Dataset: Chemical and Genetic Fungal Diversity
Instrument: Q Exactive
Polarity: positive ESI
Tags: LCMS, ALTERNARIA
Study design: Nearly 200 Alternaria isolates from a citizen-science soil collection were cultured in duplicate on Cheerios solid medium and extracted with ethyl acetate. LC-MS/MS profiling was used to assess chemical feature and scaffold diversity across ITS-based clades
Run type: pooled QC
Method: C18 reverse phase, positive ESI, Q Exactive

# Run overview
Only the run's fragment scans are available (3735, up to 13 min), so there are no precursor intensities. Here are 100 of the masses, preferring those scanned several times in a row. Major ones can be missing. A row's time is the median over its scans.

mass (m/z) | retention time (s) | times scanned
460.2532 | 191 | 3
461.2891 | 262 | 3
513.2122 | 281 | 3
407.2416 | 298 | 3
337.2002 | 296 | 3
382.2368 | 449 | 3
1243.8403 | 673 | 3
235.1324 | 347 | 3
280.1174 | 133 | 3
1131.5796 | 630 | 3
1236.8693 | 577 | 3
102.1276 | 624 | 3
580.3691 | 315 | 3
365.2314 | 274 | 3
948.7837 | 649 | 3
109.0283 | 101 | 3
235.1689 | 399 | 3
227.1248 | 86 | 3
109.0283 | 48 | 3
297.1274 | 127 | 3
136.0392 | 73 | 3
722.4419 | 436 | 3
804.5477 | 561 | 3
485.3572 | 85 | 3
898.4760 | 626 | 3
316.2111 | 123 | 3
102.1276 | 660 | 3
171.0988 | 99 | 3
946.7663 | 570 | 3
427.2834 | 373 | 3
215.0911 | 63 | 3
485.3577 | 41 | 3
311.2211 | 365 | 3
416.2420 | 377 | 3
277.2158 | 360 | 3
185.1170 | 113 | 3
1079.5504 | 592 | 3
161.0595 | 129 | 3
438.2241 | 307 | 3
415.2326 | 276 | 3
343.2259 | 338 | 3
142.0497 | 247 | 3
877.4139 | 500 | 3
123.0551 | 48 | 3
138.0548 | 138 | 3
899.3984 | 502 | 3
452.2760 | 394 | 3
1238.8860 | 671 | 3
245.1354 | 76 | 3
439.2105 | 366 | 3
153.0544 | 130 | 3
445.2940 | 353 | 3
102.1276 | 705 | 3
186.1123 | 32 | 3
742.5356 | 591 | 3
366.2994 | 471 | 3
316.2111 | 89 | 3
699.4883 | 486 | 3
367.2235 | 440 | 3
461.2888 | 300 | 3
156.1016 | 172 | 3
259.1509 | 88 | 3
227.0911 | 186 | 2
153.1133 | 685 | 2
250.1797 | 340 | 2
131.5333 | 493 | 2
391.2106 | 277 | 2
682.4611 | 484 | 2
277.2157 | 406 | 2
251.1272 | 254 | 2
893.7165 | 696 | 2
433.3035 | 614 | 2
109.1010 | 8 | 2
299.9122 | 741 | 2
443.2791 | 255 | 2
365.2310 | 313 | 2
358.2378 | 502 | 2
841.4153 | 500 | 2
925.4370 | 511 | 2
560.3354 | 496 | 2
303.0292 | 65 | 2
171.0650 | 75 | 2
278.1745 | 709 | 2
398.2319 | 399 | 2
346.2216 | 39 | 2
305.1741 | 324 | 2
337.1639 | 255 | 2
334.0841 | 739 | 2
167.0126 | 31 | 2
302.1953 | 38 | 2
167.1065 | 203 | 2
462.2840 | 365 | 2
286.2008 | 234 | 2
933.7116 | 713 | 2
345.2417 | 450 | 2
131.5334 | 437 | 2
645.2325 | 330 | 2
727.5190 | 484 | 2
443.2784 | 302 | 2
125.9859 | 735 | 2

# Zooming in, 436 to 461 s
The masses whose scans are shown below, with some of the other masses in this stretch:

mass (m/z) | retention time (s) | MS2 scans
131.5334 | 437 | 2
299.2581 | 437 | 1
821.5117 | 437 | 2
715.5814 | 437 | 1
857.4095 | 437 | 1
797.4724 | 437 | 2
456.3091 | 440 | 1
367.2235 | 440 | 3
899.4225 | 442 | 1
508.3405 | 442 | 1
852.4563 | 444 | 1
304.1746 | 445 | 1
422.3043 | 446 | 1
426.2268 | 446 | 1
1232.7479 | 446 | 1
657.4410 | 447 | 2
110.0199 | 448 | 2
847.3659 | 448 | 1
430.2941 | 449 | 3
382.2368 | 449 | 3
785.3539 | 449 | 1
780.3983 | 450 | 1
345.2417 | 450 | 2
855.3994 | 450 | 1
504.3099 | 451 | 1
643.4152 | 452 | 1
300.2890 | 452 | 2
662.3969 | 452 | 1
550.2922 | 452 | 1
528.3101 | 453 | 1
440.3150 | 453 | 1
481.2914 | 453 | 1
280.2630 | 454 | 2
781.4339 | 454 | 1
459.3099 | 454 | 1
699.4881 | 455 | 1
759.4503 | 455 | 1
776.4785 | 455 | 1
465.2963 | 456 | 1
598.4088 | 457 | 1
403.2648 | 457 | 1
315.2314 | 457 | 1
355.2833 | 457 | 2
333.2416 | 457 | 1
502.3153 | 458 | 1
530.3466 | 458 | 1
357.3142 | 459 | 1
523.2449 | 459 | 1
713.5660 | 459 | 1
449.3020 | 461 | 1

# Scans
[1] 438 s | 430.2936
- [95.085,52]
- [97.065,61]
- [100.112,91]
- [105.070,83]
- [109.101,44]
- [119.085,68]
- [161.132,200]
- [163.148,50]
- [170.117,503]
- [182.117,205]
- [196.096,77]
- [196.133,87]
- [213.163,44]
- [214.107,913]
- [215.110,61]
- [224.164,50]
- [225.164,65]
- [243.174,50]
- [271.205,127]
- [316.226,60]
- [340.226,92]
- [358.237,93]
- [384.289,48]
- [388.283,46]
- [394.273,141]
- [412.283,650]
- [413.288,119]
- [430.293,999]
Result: Level 2: C26H39NO4 | [M+H]+ | CCC(C)c1c(O)c(C(=O)C2C3C(C)CC(C)CC3C=CC2C2(C)OC2C)c(O)n1C.
Annotated peaks:
  m/z 95.085 C7H11+
  m/z 97.065 C6H9O+
  m/z 100.112 C6H14N+
  m/z 105.070 C8H9+
  m/z 109.101 C8H13+
  m/z 119.085 C9H11+
  m/z 161.132 C12H17+
  m/z 163.148 C12H19+
  m/z 170.117 C9H16NO2+ from *c1c(O)c(C(C)CC)n(C)c1O
  m/z 182.117 C10H16NO2+
  m/z 196.096 C10H14NO3+ from *C(=O)c1c(O)c(C(C)CC)n(C)c1O
  m/z 196.133 C11H18NO2+
  m/z 213.163 C16H21+
  m/z 214.107 C10H16NO4+
  m/z 224.164 C13H22NO2+
  m/z 225.164 C17H21+
  m/z 243.174 C17H23O+ loss of C9H17NO3
  m/z 316.226 C20H30NO2+ loss of C6H10O2
  m/z 340.226 C22H30NO2+ loss of C4H10O2
  m/z 358.237 C22H32NO3+ from *C1C=CC2CC(C)CC(C)C2C1C(=O)c1c(O)c(C(C)CC)n(C)c1O
  m/z 384.289 C25H38NO2+ loss of CH2O2
  m/z 388.283 C24H38NO3+ loss of C2H2O
  m/z 394.273 C26H36NO2+ loss of 2 H2O
  m/z 412.283 C26H38NO3+ loss of H2O
  m/z 430.293 precursor

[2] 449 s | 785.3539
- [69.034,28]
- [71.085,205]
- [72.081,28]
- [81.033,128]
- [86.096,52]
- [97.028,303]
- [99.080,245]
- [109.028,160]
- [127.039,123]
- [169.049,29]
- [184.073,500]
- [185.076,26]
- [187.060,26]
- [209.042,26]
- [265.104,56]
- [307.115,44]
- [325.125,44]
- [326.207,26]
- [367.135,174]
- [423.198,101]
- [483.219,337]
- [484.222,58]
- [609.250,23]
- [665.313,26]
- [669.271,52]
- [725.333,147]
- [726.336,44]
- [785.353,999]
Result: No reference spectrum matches. Formula: undetermined. Losses from the precursor: C2H4O2 to 725.333. By mass alone: 127.039 C6H7O3+, 109.028 C6H5O2+, 99.080 C6H11O+, 97.028 C5H5O2+, 86.096 C5H12N+, 81.033 C5H5O+, 72.081 C4H10N+, 71.085 C5H11+, 69.034 C4H5O+.

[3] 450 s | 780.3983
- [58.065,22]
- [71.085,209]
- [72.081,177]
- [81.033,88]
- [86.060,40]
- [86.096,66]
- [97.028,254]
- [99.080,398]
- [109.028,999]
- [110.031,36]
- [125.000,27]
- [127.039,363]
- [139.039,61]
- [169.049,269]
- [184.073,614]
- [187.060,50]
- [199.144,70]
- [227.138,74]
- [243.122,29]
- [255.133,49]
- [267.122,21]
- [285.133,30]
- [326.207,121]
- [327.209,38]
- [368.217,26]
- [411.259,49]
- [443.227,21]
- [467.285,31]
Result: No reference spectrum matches. Formula: undetermined. By mass alone: 139.039 C7H7O3+, 127.039 C6H7O3+, 109.028 C6H5O2+, 99.080 C6H11O+, 97.028 C5H5O2+, 86.096 C5H12N+, 81.033 C5H5O+, 72.081 C4H10N+, 71.085 C5H11+.

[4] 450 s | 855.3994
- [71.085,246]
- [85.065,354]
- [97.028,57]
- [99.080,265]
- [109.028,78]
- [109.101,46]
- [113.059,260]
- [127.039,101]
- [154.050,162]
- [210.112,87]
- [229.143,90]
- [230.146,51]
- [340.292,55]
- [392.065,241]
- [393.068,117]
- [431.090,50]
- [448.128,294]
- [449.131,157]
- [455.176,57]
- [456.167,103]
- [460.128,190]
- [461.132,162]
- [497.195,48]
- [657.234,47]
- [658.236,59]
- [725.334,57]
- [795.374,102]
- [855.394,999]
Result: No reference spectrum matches. Formula: undetermined. By mass alone: 154.050 C7H8NO3+, 127.039 C6H7O3+, 113.059 C6H9O2+, 109.101 C8H13+, 109.028 C6H5O2+, 99.080 C6H11O+, 97.028 C5H5O2+, 85.065 C5H9O+, 71.085 C5H11+.

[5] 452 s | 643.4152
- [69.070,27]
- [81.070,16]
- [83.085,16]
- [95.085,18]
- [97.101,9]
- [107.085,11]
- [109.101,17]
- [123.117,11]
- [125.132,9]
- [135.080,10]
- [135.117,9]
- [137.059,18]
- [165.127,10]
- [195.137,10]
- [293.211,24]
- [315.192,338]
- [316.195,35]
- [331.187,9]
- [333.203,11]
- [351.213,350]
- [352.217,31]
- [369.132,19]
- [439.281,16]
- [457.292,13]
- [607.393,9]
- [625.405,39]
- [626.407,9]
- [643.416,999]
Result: C36H60NaO8+; most likely C36H60O8 as [M+Na]+. No structure assigned.
Annotated peaks:
  m/z 69.070 C5H9+
  m/z 81.070 C6H9+
  m/z 83.085 C6H11+
  m/z 95.085 C7H11+
  m/z 109.101 C8H13+
  m/z 137.059 C8H9O2+
  m/z 293.211 C18H29O3+
  m/z 315.192 C18H28NaO3+
  m/z 351.213 C18H32NaO5+
  m/z 439.281 C26H40NaO4+
  m/z 625.405 C36H58NaO7+ loss of H2O
  m/z 643.416 precursor

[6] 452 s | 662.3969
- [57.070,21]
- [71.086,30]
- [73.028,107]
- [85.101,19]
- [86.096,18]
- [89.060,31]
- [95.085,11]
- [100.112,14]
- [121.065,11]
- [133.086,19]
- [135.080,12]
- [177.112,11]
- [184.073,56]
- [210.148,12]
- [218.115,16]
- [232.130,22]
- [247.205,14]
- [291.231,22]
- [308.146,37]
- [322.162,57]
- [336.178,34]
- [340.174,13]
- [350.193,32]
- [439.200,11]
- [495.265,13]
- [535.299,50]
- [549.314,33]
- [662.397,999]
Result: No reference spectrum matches. Tentative formulas, best first: C33H57N3NaO9+, score 0.26. By mass alone: 135.080 C9H11O+, 133.086 C6H13O3+, 121.065 C8H9O+, 100.112 C6H14N+, 95.085 C7H11+, 89.060 C4H9O2+, 86.096 C5H12N+, 85.101 C6H13+, 73.028 C3H5O2+, 71.086 C5H11+, 57.070 C4H9+. Possible markers: 133.086 (polyethylene glycol unit), 89.060 (polyethylene glycol unit).

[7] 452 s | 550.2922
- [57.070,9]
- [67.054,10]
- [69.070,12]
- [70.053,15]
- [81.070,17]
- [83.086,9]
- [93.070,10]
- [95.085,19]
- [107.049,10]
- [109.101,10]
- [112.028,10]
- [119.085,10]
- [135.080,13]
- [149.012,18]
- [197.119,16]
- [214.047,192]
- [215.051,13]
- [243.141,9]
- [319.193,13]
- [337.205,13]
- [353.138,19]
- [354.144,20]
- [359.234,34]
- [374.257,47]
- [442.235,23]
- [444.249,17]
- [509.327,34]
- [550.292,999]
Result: Tentative composition C34H41NNaO4+.
Annotated peaks:
  m/z 57.070 C4H9+
  m/z 67.054 C5H7+
  m/z 69.070 C5H9+
  m/z 81.070 C6H9+
  m/z 83.086 C6H11+
  m/z 93.070 C7H9+
  m/z 95.085 C7H11+
  m/z 107.049 C7H7O+
  m/z 109.101 C8H13+
  m/z 119.085 C9H11+
  m/z 135.080 C9H11O+
  m/z 214.047 C10H9NNaO3+
  m/z 354.144 C22H21NNaO2+ loss of C12H20O2
  m/z 359.234 C24H32NaO+ loss of C10H9NO3
  m/z 374.257 C25H35NaO+•
  m/z 442.235 C27H33NNaO3+ loss of C7H8O
  m/z 444.249 C27H35NNaO3+ loss of C7H6O
  m/z 550.292 precursor

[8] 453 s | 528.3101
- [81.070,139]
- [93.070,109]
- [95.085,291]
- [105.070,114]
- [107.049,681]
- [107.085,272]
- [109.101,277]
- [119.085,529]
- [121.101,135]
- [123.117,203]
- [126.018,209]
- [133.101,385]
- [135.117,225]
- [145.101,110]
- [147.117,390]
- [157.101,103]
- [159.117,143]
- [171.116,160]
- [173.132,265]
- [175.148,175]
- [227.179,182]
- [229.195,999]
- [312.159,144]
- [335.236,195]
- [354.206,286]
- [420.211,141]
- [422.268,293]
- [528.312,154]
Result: Tentative composition C34H42NO4+.
Annotated peaks:
  m/z 81.070 C6H9+
  m/z 93.070 C7H9+
  m/z 95.085 C7H11+
  m/z 105.070 C8H9+
  m/z 107.049 C7H7O+
  m/z 107.085 C8H11+
  m/z 109.101 C8H13+
  m/z 119.085 C9H11+
  m/z 121.101 C9H13+
  m/z 123.117 C9H15+
  m/z 126.018 C5H4NO3+
  m/z 133.101 C10H13+
  m/z 135.117 C10H15+
  m/z 145.101 C11H13+
  m/z 147.117 C11H15+
  m/z 157.101 C12H13+
  m/z 159.117 C12H15+
  m/z 171.116 C13H15+
  m/z 173.132 C13H17+
  m/z 175.148 C13H19+
  m/z 227.179 C17H23+
  m/z 229.195 C17H25+
  m/z 312.159 C19H22NO3+
  m/z 335.236 C24H31O+ loss of C10H11NO3
  m/z 354.206 C22H28NO3+ loss of C12H14O
  m/z 422.268 C27H36NO3+ loss of C7H6O
  m/z 528.312 precursor
Structure candidates for C34H41NO4 [M+H]+, most likely first:
  C=CC(C)=CC1(C)C=C(C)C2C3CC(C)CC(C)C3C3Oc4ccc(cc4)CC4C(=O)NC(=O)C4C(=O)C1C32 15%
  C=CC(C)=CC1(C)C=C(C)C2C3CC(C)CC(C)C3C3Oc4ccc(cc4)CC4(O)C=C(C(=O)N4)C(=O)C1C32 10%
  Phomapyrrolidone B, CC1=CC2(C)C(=C(C)C3C4CC(C)CC(C)C4C4Oc5ccc(cc5)CC5C(O)=NC(=O)C5C(=O)C2C43)C1C 8%
  CC1=CC2(C)C(=C(C)C3C4CC(C)CC(C)C4C4Oc5ccc(cc5)CC5(O)C=C(C(=O)C2C43)C(O)=N5)C1C 3%
  not listed 64%

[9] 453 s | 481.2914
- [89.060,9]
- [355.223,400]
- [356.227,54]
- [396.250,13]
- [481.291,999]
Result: C28H42NaO5+; most likely C28H42O5 as [M+Na]+. No structure assigned.
Annotated peaks:
  m/z 355.223 C21H32NaO3+ loss of C7H10O2
  m/z 481.291 precursor

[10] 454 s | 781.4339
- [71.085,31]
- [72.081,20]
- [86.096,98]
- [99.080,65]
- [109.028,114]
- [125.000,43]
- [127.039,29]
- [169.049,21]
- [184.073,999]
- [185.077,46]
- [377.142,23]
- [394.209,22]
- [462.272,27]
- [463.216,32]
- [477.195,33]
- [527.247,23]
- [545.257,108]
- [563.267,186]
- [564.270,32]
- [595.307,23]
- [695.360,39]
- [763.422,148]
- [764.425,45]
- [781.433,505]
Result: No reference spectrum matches. Formula: undetermined. Losses from the precursor: H2O to 763.422. By mass alone: 109.028 C6H5O2+, 99.080 C6H11O+, 86.096 C5H12N+.

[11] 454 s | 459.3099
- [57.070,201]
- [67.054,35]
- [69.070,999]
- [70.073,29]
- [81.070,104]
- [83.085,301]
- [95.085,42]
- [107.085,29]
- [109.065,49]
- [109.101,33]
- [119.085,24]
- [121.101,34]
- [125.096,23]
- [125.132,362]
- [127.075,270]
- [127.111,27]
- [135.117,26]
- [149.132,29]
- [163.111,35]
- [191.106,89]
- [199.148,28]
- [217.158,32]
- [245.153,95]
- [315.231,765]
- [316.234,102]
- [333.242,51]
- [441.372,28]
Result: Appears at about the same time as scan 9, and the two masses fit one molecule, C28H42O5, as [M+Na]+ there and [M+H]+ here. [M+H]+ of C28H42O5; a weak lead is Chaxine B, CC(C)C(C)C=CC(C)C1CCC2C(=CC(=O)OC3(C)CCC(O)CC3=O)C(=O)CCC21C or something close to it.
Annotated peaks:
  m/z 57.070 C4H9+
  m/z 69.070 C5H9+
  m/z 81.070 C6H9+
  m/z 83.085 C6H11+
  m/z 95.085 C7H11+
  m/z 109.065 C7H9O+
  m/z 125.132 C9H17+
  m/z 127.075 C7H11O2+
  m/z 191.106 C12H15O2+
  m/z 245.153 C16H21O2+
  m/z 315.231 C21H31O2+ loss of C7H12O3
  m/z 333.242 C21H33O3+ loss of C7H10O2
Structure candidates for C28H42O5 [M+H]+, most likely first:
  Chaxine B, CC(C)C(C)C=CC(C)C1CCC2C(=CC(=O)OC3(C)CCC(O)CC3=O)C(=O)CCC21C 38%
  CC(C)C(C)C=CC(C)C1CCC2C(=CC(=O)OC3CCC(C)(O)C(=O)C3)C(=O)CCC21C 22%
  not listed 40%

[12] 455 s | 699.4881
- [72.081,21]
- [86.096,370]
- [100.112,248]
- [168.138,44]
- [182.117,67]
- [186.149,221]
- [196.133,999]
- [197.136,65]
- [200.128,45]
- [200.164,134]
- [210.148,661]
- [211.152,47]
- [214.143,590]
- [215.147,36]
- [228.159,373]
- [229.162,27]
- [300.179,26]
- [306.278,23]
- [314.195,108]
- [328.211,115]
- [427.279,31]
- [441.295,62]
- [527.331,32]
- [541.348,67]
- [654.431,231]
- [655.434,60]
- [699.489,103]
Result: Tentative composition C36H67N4O9+.
Annotated peaks:
  m/z 86.096 C5H12N+
  m/z 100.112 C6H14N+
  m/z 168.138 C10H18NO+
  m/z 182.117 C10H16NO2+
  m/z 186.149 C10H20NO2+
  m/z 196.133 C11H18NO2+
  m/z 200.128 C10H18NO3+
  m/z 200.164 C11H22NO2+
  m/z 210.148 C12H20NO2+
  m/z 214.143 C11H20NO3+
  m/z 228.159 C12H22NO3+
  m/z 314.195 C16H28NO5+
  m/z 328.211 C17H30NO5+
  m/z 441.295 C23H41N2O6+
  m/z 541.348 C28H49N2O8+ loss of C8H18N2O
  m/z 654.431 C34H60N3O9+ loss of C2H7N
  m/z 699.489 precursor

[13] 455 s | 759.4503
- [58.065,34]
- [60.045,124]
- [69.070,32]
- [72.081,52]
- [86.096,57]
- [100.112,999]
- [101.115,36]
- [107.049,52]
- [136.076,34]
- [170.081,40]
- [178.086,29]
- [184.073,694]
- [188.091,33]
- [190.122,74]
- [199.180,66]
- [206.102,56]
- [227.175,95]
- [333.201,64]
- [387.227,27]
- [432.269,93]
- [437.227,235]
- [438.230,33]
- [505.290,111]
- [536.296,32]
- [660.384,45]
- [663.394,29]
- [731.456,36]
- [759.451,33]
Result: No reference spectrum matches. Formula: undetermined. By mass alone: 107.049 C7H7O+, 100.112 C6H14N+, 86.096 C5H12N+, 72.081 C4H10N+, 60.045 C2H6NO+.

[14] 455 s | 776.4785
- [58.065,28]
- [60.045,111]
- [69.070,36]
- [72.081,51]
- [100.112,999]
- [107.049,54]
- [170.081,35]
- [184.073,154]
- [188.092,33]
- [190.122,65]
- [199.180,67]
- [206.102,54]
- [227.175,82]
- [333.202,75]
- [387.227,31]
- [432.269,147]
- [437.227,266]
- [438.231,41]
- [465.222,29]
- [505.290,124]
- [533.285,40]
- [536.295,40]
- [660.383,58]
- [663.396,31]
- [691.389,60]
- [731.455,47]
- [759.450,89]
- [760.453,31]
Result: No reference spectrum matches. Formula: undetermined. By mass alone: 107.049 C7H7O+, 100.112 C6H14N+, 72.081 C4H10N+, 60.045 C2H6NO+.

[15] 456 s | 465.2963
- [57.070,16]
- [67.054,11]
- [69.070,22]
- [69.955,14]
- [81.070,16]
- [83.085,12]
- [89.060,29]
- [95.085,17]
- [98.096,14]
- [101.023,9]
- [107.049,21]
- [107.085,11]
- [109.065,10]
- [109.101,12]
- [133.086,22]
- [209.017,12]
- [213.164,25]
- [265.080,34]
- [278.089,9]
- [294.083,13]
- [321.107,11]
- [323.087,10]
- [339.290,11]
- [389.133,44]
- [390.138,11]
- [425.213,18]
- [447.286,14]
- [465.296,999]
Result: C23H46O7P+; most likely C23H45O7P as [M+H]+. No structure assigned. A better scan would help confirm this.
Annotated peaks:
  m/z 57.070 C4H9+
  m/z 67.054 C5H7+
  m/z 69.070 C5H9+
  m/z 81.070 C6H9+
  m/z 83.085 C6H11+
  m/z 89.060 C4H9O2+
  m/z 95.085 C7H11+
  m/z 101.023 C4H5O3+
  m/z 107.049 C7H7O+
  m/z 107.085 C8H11+
  m/z 109.065 C7H9O+
  m/z 109.101 C8H13+
  m/z 133.086 C6H13O3+
  m/z 213.164 C16H21+
  m/z 339.290 C21H39O3+ loss of C2H7O4P
  m/z 447.286 C23H44O6P+ loss of H2O
  m/z 465.296 precursor
Structure candidates for C23H45O7P [M+H]+, most likely first:
  CCCCCCCCC=CCCCCCCCC(=O)OCC(O)COP(=O)(O)OCC 19%
  CCCCCCCCC=CCCCCCCCC(=O)OCC(O)COP(=O)(OC)OC 4%
  not listed 77%

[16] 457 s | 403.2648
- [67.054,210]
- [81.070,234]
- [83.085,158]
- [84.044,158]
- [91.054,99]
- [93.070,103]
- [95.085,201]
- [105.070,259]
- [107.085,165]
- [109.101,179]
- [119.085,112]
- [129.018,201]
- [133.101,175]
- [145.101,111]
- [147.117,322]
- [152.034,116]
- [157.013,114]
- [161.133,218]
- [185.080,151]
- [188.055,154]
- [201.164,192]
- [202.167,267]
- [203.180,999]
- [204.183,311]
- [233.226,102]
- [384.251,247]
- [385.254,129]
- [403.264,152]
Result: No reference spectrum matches. Formula: undetermined. Losses from the precursor: H2O to 385.254. By mass alone: 161.133 C12H17+, 157.013 C6H5O5+, 147.117 C11H15+, 145.101 C11H13+, 133.101 C10H13+, 129.018 C5H5O4+, 119.085 C9H11+, 109.101 C8H13+, 107.085 C8H11+, 105.070 C8H9+, 95.085 C7H11+, 93.070 C7H9+, 91.054 C7H7+, 84.044 C4H6NO+, 83.085 C6H11+, 81.070 C6H9+, 67.054 C5H7+. Possible markers: 84.044 (glutamate or glutamine fragment).

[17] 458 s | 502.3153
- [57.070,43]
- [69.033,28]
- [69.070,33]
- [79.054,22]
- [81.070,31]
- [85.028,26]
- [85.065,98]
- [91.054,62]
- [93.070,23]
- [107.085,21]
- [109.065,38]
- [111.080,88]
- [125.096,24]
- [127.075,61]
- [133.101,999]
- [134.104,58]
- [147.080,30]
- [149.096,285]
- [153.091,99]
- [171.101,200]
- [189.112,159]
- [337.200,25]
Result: [M+NH4]+ of C29H40O6; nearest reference c1cc(C2OC(C(O)CO)C3OC(c4ccc(CCC)cc4)OC(CCC)C3O2)ccc1CCC, or a close isomer.
Annotated peaks:
  m/z 79.054 C6H7+
  m/z 85.065 C5H9O+
  m/z 91.054 C7H7+
  m/z 109.065 C7H9O+
  m/z 133.101 C10H13+
  m/z 147.080 C10H11O+
  m/z 149.096 C10H13O+
  m/z 153.091 C9H13O2+
  m/z 171.101 C9H15O3+
  m/z 189.112 C9H17O4+

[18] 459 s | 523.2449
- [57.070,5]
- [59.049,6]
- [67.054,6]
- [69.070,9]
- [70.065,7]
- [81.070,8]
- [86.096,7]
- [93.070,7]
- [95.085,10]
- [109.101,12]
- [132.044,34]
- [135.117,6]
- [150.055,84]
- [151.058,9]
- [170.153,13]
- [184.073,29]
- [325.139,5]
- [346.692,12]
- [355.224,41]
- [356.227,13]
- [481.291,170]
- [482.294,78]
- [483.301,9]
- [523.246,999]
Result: Elutes with scan 17, and together they fit one molecule, C29H40O6, as [M+NH4]+ there and [M+K]+ here. So this ion is probably C29H40KO6+.

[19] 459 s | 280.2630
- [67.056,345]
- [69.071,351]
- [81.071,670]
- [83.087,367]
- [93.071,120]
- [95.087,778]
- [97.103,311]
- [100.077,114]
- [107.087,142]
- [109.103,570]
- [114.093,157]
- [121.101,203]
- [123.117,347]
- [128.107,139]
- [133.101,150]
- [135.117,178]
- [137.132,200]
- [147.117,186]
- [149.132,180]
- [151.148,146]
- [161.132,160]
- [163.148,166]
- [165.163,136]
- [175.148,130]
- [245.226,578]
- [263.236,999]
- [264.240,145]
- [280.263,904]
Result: A weak lead: FA 18:2 amide, C18H33NO, [M+H]+.

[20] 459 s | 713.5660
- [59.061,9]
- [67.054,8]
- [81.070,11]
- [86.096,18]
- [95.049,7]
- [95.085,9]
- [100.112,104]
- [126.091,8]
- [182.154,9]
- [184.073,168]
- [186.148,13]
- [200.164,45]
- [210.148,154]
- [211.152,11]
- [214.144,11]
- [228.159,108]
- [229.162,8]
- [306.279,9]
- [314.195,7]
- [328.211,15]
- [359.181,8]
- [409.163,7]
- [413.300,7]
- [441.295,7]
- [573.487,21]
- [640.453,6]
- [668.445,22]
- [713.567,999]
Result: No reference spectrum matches. Formula: undetermined. By mass alone: 126.091 C7H12NO+, 100.112 C6H14N+, 95.085 C7H11+, 86.096 C5H12N+, 81.070 C6H9+, 67.054 C5H7+, 59.061 C2H7N2+.

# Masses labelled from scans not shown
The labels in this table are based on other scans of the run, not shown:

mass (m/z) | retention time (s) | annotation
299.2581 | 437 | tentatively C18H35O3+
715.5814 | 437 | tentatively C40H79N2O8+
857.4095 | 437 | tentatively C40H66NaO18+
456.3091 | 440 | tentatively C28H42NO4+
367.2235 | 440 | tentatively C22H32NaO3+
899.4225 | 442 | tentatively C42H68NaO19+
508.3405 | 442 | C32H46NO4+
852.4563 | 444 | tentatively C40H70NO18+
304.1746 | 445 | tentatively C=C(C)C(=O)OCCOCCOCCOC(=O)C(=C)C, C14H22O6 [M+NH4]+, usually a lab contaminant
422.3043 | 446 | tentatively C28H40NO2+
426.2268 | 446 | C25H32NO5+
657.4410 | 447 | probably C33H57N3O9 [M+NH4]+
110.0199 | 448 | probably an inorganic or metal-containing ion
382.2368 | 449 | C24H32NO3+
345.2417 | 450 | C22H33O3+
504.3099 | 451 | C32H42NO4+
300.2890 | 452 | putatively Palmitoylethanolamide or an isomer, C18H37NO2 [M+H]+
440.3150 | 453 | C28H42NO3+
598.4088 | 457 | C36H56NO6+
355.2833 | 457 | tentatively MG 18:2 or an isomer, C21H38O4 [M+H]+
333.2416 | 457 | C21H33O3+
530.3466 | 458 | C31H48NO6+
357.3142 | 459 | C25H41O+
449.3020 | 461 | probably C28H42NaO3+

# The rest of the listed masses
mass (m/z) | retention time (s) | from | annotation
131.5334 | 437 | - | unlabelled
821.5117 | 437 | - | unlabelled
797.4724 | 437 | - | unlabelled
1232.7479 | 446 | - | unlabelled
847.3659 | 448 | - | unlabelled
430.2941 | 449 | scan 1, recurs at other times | putatively CCC(C)c1c(O)c(C(=O)C2C3C(C)CC(C)CC3C=CC2C2(C)OC2C)c(O)n1C, C26H39NO4 [M+H]+ (perhaps background, or a peak's tail)
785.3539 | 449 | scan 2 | unlabelled
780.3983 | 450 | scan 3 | unlabelled
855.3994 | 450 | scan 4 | unlabelled
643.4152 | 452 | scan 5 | probably C36H60O8 [M+Na]+
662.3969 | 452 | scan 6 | unlabelled
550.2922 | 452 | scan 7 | tentatively C34H41NNaO4+
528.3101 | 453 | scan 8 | tentatively C34H42NO4+
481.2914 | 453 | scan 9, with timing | probably [M+Na]+ of the molecule that gives 459.3099 (tentatively Chaxine B or an isomer)
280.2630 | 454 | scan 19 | tentatively FA 18:2 amide, C18H33NO [M+H]+
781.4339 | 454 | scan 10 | unlabelled
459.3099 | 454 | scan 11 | tentatively Chaxine B or an isomer, C28H42O5 [M+H]+
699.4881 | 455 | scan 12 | tentatively C36H67N4O9+
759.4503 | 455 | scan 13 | unlabelled
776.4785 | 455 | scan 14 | unlabelled
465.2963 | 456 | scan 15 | probably C23H45O7P [M+H]+
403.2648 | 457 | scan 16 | unlabelled
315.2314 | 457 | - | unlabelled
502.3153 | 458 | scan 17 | tentatively CCCc1ccc(C2OC(C(O)CO)C3OC(c4ccc(CCC)cc4)OC(CCC)C3O2)cc1 or an isomer, C29H40O6 [M+NH4]+
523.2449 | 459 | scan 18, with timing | probably [M+K]+ of the molecule that gives 502.3153 (C29H40O6)
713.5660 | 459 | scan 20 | unlabelled

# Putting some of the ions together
- At 454 s, 2 masses probably come from one molecule, tentatively Chaxine B or an isomer (C28H42O5): 459.3099 [M+H]+ and 481.2914 [M+Na]+.
- At 458 s, 2 masses probably come from one molecule, tentatively CCCc1ccc(C2OC(C(O)CO)C3OC(c4ccc(CCC)cc4)OC(CCC)C3O2)cc1 or an isomer (C29H40O6): 502.3153 [M+NH4]+ and 523.2449 [M+K]+.